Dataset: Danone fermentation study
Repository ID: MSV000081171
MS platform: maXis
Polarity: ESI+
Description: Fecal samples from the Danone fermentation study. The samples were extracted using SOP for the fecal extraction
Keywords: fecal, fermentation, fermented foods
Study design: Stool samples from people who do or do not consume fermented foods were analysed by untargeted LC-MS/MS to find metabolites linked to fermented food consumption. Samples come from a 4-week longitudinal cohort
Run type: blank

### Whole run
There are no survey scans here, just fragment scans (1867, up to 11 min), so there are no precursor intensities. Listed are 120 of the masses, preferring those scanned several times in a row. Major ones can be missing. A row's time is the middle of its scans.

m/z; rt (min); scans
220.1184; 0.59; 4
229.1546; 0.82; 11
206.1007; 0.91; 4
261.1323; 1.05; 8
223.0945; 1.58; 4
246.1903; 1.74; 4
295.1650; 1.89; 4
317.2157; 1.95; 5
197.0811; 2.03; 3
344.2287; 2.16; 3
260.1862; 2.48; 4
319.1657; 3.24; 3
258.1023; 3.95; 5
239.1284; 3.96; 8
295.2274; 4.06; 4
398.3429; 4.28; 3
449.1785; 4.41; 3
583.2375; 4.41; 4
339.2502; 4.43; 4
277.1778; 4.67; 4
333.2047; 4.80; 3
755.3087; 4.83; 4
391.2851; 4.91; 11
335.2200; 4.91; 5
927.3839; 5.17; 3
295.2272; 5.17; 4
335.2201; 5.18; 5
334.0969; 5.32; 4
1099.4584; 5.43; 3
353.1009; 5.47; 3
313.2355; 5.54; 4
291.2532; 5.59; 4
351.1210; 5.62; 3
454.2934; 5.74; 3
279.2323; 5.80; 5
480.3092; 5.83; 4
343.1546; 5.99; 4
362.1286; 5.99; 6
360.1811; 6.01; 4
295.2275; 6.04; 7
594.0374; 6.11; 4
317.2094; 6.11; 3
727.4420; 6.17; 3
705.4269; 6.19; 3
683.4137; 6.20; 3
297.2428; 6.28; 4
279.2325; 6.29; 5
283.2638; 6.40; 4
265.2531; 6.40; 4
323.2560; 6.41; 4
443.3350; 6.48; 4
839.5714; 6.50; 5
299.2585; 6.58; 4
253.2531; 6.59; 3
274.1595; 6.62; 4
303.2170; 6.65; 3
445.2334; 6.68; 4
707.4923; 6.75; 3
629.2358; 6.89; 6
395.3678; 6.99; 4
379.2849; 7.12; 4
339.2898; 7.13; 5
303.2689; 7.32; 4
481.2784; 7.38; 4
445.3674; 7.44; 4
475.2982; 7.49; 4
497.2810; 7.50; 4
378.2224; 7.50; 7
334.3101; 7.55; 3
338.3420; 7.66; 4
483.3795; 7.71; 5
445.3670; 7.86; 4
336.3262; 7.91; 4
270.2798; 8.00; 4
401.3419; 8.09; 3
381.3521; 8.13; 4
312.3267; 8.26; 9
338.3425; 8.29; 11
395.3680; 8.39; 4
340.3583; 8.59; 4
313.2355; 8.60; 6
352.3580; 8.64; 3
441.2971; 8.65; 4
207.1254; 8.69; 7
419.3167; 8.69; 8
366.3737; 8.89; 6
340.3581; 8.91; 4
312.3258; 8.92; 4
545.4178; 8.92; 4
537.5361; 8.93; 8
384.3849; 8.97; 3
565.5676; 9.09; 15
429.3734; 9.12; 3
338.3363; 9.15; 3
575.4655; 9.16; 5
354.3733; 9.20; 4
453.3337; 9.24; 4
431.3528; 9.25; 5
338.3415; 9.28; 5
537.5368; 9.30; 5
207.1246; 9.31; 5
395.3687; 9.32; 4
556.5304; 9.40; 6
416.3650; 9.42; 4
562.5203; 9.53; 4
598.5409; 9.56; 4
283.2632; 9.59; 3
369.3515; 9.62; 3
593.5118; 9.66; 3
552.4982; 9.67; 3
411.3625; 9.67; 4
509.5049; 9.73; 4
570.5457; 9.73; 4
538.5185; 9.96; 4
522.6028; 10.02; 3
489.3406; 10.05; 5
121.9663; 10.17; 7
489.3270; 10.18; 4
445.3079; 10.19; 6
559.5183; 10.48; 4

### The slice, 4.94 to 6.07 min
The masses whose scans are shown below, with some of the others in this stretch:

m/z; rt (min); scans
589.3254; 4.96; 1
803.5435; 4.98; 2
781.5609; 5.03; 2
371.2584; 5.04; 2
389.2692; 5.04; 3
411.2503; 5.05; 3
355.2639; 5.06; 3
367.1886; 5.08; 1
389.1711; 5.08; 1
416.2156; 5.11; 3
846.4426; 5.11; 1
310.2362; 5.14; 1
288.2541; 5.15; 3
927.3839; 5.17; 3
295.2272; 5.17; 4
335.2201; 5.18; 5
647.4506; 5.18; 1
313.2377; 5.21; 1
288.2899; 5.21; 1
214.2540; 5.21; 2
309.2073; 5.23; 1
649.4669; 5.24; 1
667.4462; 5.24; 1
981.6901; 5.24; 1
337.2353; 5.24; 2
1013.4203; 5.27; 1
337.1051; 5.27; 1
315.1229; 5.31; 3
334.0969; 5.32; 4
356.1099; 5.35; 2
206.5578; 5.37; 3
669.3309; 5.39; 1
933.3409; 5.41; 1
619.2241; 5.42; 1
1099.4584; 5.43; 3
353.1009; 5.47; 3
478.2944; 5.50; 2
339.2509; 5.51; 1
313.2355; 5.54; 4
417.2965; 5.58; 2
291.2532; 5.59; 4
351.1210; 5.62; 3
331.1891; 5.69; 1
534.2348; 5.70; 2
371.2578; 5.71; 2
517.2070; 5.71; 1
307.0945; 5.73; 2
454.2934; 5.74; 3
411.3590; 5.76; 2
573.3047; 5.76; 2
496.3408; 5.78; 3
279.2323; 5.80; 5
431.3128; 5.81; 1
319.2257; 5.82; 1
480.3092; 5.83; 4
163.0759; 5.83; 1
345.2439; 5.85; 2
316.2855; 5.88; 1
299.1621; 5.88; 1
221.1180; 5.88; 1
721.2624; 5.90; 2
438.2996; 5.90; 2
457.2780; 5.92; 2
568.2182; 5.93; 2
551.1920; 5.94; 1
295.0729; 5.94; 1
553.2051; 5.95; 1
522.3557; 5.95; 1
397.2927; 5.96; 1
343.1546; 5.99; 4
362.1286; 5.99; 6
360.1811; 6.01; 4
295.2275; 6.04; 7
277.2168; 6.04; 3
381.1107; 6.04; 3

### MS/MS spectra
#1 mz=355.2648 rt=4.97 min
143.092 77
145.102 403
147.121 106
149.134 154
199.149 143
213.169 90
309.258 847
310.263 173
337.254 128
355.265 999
The ion is C24H35O2+. A better scan would help confirm this. Confidence 0.94.
Fragment ions: 145.102: C11H13+ | 199.149: C15H19+ (C9H16O2 lost) | 309.258: C23H33+ (CH2O2 lost) | 337.254: C24H33O+ (H2O lost) | 355.265: C24H35O2+ precursor

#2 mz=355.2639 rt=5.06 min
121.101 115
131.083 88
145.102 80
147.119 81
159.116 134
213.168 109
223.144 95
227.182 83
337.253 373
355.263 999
The ion is C24H35O2+. May be an in-source fragment.

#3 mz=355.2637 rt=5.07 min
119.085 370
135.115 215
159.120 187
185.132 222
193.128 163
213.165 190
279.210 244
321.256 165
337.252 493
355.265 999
Best ion formula, uncertain: C24H35O2+. May be an in-source fragment.

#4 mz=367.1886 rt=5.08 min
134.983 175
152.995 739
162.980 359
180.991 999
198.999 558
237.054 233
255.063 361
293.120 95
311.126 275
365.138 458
Best ion formula, uncertain: C16H32O7P+. Confidence 0.74.
Fragment ions: 152.995: C3H6O5P+ | 162.980: C4H4O5P+ | 180.991: C4H6O6P+ (C12H26O lost) | 237.054: C8H14O6P+ (C8H18O lost) | 255.063: C8H16O7P+ (C8H16 lost) | 311.126: C12H24O7P+ (C4H8 lost)

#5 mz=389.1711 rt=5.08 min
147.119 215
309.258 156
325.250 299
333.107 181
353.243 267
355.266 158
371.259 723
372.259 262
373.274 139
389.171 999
Best ion formula, uncertain: C16H31NaO7P+. Another ion of the same compound would help confirm this. Much of the strong signal is not assigned to this ion.

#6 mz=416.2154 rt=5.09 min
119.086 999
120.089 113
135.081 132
Low-mass fragments fit 135.081 C9H11O+, 119.086 C9H11+.

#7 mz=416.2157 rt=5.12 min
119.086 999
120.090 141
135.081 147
Low-mass fragments fit 135.081 C9H11O+, 119.086 C9H11+.

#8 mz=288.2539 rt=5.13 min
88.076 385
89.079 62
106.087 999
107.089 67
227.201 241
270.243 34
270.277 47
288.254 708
[M+H]+ of C16H33NO3: Lauryl diethanolamide, CCCCCCCCCCCC(=O)N(CCO)CCO, or an isomer much like it. Confidence 0.98. Likely class: Fatty Acyls.
Structure candidates for C16H33NO3 [M+H]+, most likely first: Lauryl diethanolamide, CCCCCCCCCCCC(=O)N(CCO)CCO, p=0.16 | other, p=0.84
Fragment ions: 88.076: C4H10NO+ | 106.087: C4H12NO2+ (C12H22O lost) | 227.201: C14H27O2+ (C2H7NO lost) | 288.254: C16H34NO3+ precursor

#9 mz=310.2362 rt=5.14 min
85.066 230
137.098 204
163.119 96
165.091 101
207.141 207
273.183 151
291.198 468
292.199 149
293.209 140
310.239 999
Elutes with scan 8, and together they fit one molecule, C16H33NO3, as [M+H]+ there and [M+Na]+ here. That would make the ion C16H33NNaO3+.

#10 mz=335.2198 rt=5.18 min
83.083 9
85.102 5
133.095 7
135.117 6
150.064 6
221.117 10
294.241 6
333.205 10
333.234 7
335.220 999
The ion is C18H32NaO4+. A better scan would help confirm this.

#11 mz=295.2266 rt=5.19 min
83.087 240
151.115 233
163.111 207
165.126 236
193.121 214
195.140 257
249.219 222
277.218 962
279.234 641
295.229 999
The ion is C18H31O3+.

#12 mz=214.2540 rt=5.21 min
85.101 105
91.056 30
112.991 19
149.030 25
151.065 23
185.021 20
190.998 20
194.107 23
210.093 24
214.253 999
Best ion formula, uncertain: C14H32N+.

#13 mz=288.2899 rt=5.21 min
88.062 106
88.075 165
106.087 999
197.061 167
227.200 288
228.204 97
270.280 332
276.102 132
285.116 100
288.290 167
The ion is C17H38NO2+. Confidence 0.99.
Fragment ions: 106.087: C4H12NO2+ (C13H26 lost) | 270.280: C17H36NO+ (H2O lost) | 288.290: C17H38NO2+ precursor

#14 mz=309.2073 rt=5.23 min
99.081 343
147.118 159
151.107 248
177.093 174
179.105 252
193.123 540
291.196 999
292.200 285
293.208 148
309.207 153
Candidate ion formulas, none certain: C18H29O4+ 0.91. If right, neutral C18H28O4, [M+H]+. If C18H29O4+: fragment formulas: 291.196 C18H27O3+, 193.123 C12H17O2+, 177.093 C11H13O2+, 147.118 C11H15+, 99.081 C6H11O+.

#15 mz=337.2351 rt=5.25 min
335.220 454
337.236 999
Ion C18H34NaO4+, likely [M+Na]+ of C18H34O4; structure open.

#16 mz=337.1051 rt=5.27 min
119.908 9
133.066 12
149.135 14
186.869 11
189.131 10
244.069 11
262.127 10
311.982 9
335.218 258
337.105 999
The ion is C18H18NaO5+. Another ion of the same compound would help confirm this.

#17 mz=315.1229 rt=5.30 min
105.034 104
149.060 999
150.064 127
[M+H]+ of C18H18O5; probably Diethylene glycol dibenzoate, O=C(OCCOCCOC(=O)c1ccccc1)c1ccccc1 or a near isomer. Confidence 0.89.
Structure candidates for C18H18O5 [M+H]+, most likely first: Diethylene glycol dibenzoate, O=C(OCCOCCOC(=O)c1ccccc1)c1ccccc1, p=0.42 | other, p=0.58
Fragment ions: 105.034: C7H5O+ | 149.060: C9H9O2+ (C9H10O3 lost)

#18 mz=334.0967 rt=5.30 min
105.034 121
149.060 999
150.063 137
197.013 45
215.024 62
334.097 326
No confident match or formula.

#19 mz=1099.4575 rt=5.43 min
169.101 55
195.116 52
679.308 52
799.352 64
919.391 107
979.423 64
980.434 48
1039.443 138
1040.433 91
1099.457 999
Neutral losses: C2H4O2 to 1039.443. Low-mass fragments fit 169.101 C13H13+.

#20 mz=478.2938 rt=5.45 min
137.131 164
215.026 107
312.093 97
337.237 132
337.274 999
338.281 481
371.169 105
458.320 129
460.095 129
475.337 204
Level 3: LPE 18:2 | C23H44NO7P | [M+H]+. Double-bond position and branching are not determined.
Fragment ions: 337.237: C20H33O4+ | 337.274: C21H37O3+ (C2H8NO4P lost)

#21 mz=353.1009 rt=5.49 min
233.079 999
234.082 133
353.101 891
Ion C18H18NaO6+, likely [M+Na]+ of C18H18O6; structure open. A better scan would help confirm this. Confidence 0.84.
Structure candidates for C18H18O6 [M+Na]+, most likely first: O=C(OCCOCCOC(=O)c1ccccc1O)c1ccccc1 (in silico), p=0.18 | other, p=0.82
Fragment ions: 233.079: C11H14NaO4+ (C7H4O2 lost) | 353.101: C18H18NaO6+ precursor

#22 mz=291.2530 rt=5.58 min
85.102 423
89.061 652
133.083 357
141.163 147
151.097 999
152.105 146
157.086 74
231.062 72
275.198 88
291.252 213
Ion C16H35O4+, likely [M+H]+ of C16H34O4; structure open. Confidence 0.98. Likely class: Organooxygen compounds.
Structure candidates for C16H34O4 [M+H]+, most likely first: 2-[2-(2-decoxyethoxy)ethoxy]ethanol, CCCCCCCCCCOCCOCCOCCO, p=0.38 | 2-[2-[2-(3-methylnonoxy)ethoxy]ethoxy]ethanol, CCCCCCC(C)CCOCCOCCOCCO, p=0.05 | other, p=0.57
Fragment ions: 85.102: C6H13+ | 141.163: C10H21+ (C6H14O4 lost) | 151.097: C6H15O4+ (C10H20 lost) | 291.252: C16H35O4+ precursor

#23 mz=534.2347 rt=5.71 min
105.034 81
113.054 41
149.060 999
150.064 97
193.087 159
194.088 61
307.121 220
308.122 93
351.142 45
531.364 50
Ion C27H36NO10+, likely [M+NH4]+ of C27H32O10; structure open. Confidence 0.95. Likely class: Benzene and substituted derivatives.
Structure candidates for C27H32O10 [M+NH4]+, most likely first: O=C(CCCC(=O)OCCOCCOC(=O)c1ccccc1)OCCOCCOC(=O)c1ccccc1 (in silico), p=0.20 | other, p=0.80
Fragment ions: 105.034: C7H5O+ | 149.060: C9H9O2+ | 193.087: C11H13O3+ | 307.121: C16H19O6+

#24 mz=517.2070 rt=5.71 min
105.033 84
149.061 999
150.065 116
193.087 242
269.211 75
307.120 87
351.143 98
Comes out with scan 23, and the two masses fit one molecule, C27H32O10, as [M+NH4]+ there and [M+H]+ here. So this ion is probably C27H33O10+.
Fragment ions: 149.061: C9H9O2+ | 193.087: C11H13O3+ | 307.120: C16H19O6+

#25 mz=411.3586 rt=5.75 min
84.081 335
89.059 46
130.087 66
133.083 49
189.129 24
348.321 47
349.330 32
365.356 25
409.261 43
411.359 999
Ion C24H47N2O3+, likely [M+H]+ of C24H46N2O3; structure open. Confidence 0.98. Likely class: Carboxylic acids and derivatives.
Fragment ions: 84.081: C5H10N+ | 130.087: C6H12NO2+ | 365.356: C23H45N2O+ (CH2O2 lost) | 411.359: C24H47N2O3+ precursor

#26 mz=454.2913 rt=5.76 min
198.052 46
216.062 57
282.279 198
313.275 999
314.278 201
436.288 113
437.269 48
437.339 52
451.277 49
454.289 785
Lipid: LPE 16:0 (C21H44NO7P, [M+H]+).
Fragment ions: 282.279: C18H36NO+ (C3H9O6P lost) | 313.275: C19H37O3+ (C2H8NO4P lost) | 437.269: C21H42O7P+ (NH3 lost)

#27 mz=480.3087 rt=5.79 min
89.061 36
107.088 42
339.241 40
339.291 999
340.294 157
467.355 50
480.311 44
LPE 18:1, C23H46NO7P, [M+H]+; lysophosphatidylethanolamine by its class-specific fragments. Double-bond position and branching are not determined.
Fragment ions: 339.291: C21H39O3+ (C2H8NO4P lost) | 480.311: C23H47NO7P+ precursor

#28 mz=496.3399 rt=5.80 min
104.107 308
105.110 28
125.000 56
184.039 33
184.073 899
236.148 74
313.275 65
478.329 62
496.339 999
Lipid: LPC 16:0 (C24H50NO7P, [M+H]+). Branching and the place of the chain on the backbone are not determined.
Fragment ions: 104.107: C5H14NO+ | 125.000: C2H6O4P+ | 313.275: C19H37O3+ (C5H14NO4P lost) | 496.339: C24H51NO7P+ precursor

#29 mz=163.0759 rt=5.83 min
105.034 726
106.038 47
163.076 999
The ion is C10H11O2+. May be an in-source fragment. Confidence 1.00.
Fragment ions: 105.034: C7H5O+ (C3H6O lost) | 163.076: C10H11O2+ precursor

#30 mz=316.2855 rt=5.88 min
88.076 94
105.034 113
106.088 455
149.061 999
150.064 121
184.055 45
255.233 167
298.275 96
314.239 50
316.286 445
Best ion formula, uncertain: C18H38NO3+. This spectrum alone may not be enough to confirm it.

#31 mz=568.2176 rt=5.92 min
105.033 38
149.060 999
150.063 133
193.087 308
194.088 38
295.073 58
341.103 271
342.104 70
Ion C30H34NO10+, likely [M+NH4]+ of C30H30O10; structure open. Confidence 0.99. Likely class: Benzene and substituted derivatives.
Structure candidates for C30H30O10 [M+NH4]+, most likely first: O=C(OCCOCCOC(=O)c1ccccc1C(=O)OCCOCCOC(=O)c1ccccc1)c1ccccc1 (in silico), p=0.15 | O=C(OCCOCCOC(=O)c1ccc(C(=O)OCCOCCOC(=O)c2ccccc2)cc1)c1ccccc1 (in silico), p=0.06 | other, p=0.79
Fragment ions: 149.060: C9H9O2+ | 193.087: C11H13O3+ | 341.103: C19H17O6+

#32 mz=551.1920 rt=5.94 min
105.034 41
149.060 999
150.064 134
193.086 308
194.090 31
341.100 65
Elutes with scan 31, and together they fit one molecule, C30H30O10, as [M+NH4]+ there and [M+H]+ here. So this ion is probably C30H31O10+.
Fragment ions: 105.034: C7H5O+ | 149.060: C9H9O2+

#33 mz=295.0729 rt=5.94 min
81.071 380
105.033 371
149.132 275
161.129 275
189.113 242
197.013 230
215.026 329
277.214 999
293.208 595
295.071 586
Low-mass fragments fit 81.071 C6H9+.

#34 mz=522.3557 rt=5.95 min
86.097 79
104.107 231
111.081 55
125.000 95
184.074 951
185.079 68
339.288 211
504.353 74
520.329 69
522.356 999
LPC 18:1, C26H52NO7P, [M+H]+; lysophosphatidylcholine by its class-specific fragments.
Fragment ions: 86.097: C5H12N+ | 104.107: C5H14NO+ | 111.081: C7H11O+ | 125.000: C2H6O4P+ | 184.074: C5H15NO4P+ | 522.356: C26H53NO7P+ precursor

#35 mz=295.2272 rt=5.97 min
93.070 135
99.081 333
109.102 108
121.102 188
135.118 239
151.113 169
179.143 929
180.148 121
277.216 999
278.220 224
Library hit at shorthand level: FA 18:3;O | C18H30O3 | [M+H]+. Compound class: fatty acid.
Fragment ions: 93.070: C7H9+ | 99.081: C6H11O+ (C12H20O2 lost) | 109.102: C8H13+ (C10H18O3 lost) | 121.102: C9H13+ (C9H18O3 lost) | 135.118: C10H15+ (C8H16O3 lost) | 151.113: C10H15O+ (C8H16O2 lost) | 179.143: C12H19O+ (C6H12O2 lost) | 277.216: C18H29O2+ (H2O lost)

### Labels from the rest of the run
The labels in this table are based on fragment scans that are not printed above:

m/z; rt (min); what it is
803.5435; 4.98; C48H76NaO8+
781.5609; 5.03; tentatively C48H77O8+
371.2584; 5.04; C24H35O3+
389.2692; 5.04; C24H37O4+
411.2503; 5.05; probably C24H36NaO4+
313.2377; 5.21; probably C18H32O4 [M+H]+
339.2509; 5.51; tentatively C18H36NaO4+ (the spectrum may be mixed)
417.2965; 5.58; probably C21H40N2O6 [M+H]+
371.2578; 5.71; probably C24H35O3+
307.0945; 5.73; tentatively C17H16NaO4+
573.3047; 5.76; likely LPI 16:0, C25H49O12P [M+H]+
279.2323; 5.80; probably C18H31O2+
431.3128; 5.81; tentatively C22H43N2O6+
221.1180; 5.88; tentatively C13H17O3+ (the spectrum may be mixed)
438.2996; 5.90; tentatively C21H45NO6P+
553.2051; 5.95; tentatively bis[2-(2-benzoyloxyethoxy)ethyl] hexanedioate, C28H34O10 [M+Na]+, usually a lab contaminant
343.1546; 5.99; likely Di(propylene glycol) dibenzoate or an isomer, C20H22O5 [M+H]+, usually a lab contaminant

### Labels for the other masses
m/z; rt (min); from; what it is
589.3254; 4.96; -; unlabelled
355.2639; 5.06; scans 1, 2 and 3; probably C24H35O2+
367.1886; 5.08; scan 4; tentatively C16H32O7P+
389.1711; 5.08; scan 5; tentatively C16H31NaO7P+ (the spectrum may be mixed)
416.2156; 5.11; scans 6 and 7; unlabelled
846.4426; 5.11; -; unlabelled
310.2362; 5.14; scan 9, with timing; probably [M+Na]+ of the molecule that gives 288.2541 (Lauryl diethanolamide or an isomer), usually a lab contaminant
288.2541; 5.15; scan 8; Lauryl diethanolamide or an isomer, C16H33NO3 [M+H]+, usually a lab contaminant
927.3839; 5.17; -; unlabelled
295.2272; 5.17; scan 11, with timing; probably [M+H-H2O]+ of the molecule that gives 313.2377 (C18H32O4)
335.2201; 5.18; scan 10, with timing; probably [M+Na]+ of the molecule that gives 313.2377 (C18H32O4)
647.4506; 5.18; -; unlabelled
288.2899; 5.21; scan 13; C17H38NO2+
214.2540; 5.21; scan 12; tentatively C14H32N+
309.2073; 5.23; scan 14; unlabelled
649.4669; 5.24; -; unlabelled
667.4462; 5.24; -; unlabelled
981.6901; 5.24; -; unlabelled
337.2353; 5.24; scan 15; probably C18H34O4 [M+Na]+
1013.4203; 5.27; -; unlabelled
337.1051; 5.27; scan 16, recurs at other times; probably C18H18NaO5+ (perhaps background, or a peak's tail)
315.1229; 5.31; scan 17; likely Diethylene glycol dibenzoate or an isomer, C18H18O5 [M+H]+, usually a lab contaminant
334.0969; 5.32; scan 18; unlabelled
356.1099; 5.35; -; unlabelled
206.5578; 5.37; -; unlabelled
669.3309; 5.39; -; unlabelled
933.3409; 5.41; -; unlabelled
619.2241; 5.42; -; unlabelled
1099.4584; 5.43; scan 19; unlabelled
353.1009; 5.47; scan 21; probably C18H18O6 [M+Na]+
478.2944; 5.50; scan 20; LPE 18:2, C23H44NO7P [M+H]+
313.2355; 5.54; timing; probably [M+Na]+ of the molecule that gives 291.2532 (C16H34O4)
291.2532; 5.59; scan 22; probably C16H34O4 [M+H]+
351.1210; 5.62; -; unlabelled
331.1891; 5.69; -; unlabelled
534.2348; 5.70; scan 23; probably C27H32O10 [M+NH4]+
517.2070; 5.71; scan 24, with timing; probably [M+H]+ of the molecule that gives 534.2348 (C27H32O10)
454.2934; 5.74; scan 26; LPE 16:0, C21H44NO7P [M+H]+
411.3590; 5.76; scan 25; probably C24H46N2O3 [M+H]+
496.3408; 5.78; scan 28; LPC 16:0, C24H50NO7P [M+H]+
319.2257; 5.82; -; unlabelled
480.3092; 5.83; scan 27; LPE 18:1, C23H46NO7P [M+H]+
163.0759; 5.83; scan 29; C10H11O2+
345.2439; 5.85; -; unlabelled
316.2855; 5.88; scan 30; tentatively C18H38NO3+
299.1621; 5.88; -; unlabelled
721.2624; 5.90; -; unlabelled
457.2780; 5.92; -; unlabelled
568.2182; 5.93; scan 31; probably C30H30O10 [M+NH4]+
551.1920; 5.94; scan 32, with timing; probably [M+H]+ of the molecule that gives 568.2182 (C30H30O10)
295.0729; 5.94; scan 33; unlabelled
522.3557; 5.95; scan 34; LPC 18:1, C26H52NO7P [M+H]+
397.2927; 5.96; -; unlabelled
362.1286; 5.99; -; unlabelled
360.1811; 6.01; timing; probably [M+NH4]+ of the molecule that gives 343.1546 (likely Di(propylene glycol) dibenzoate or an isomer), usually a lab contaminant
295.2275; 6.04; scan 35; putatively FA 18:3;O, C18H30O3 [M+H]+
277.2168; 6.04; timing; probably [M+H-H2O]+ of the molecule that gives 295.2275 (putatively FA 18:3;O)
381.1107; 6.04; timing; probably [M+K]+ of the molecule that gives 343.1546 (likely Di(propylene glycol) dibenzoate or an isomer), usually a lab contaminant

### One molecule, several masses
- At 5.15 min, 2 masses probably come from one molecule, Lauryl diethanolamide or an isomer (C16H33NO3), usually a lab contaminant: 288.2541 [M+H]+ and 310.2362 [M+Na]+.
- At 5.21 min, 3 masses probably come from one molecule, C18H32O4: 313.2377 [M+H]+, 335.2201 [M+Na]+ and 295.2272 [M+H-H2O]+.
- At 5.59 min, 2 masses probably come from one molecule, C16H34O4: 291.2532 [M+H]+ and 313.2355 [M+Na]+.
- At 5.70 min, 2 masses probably come from one molecule, C27H32O10: 534.2348 [M+NH4]+ and 517.2070 [M+H]+.
- At 5.93 min, 2 masses probably come from one molecule, C30H30O10: 568.2182 [M+NH4]+ and 551.1920 [M+H]+.
- At 5.99 min, 3 masses probably come from one molecule, likely Di(propylene glycol) dibenzoate or an isomer (C20H22O5), usually a lab contaminant: 343.1546 [M+H]+, 360.1811 [M+NH4]+ and 381.1107 [M+K]+.
- At 6.04 min, 2 masses probably come from one molecule, putatively FA 18:3;O (C18H30O3): 295.2275 [M+H]+ and 277.2168 [M+H-H2O]+.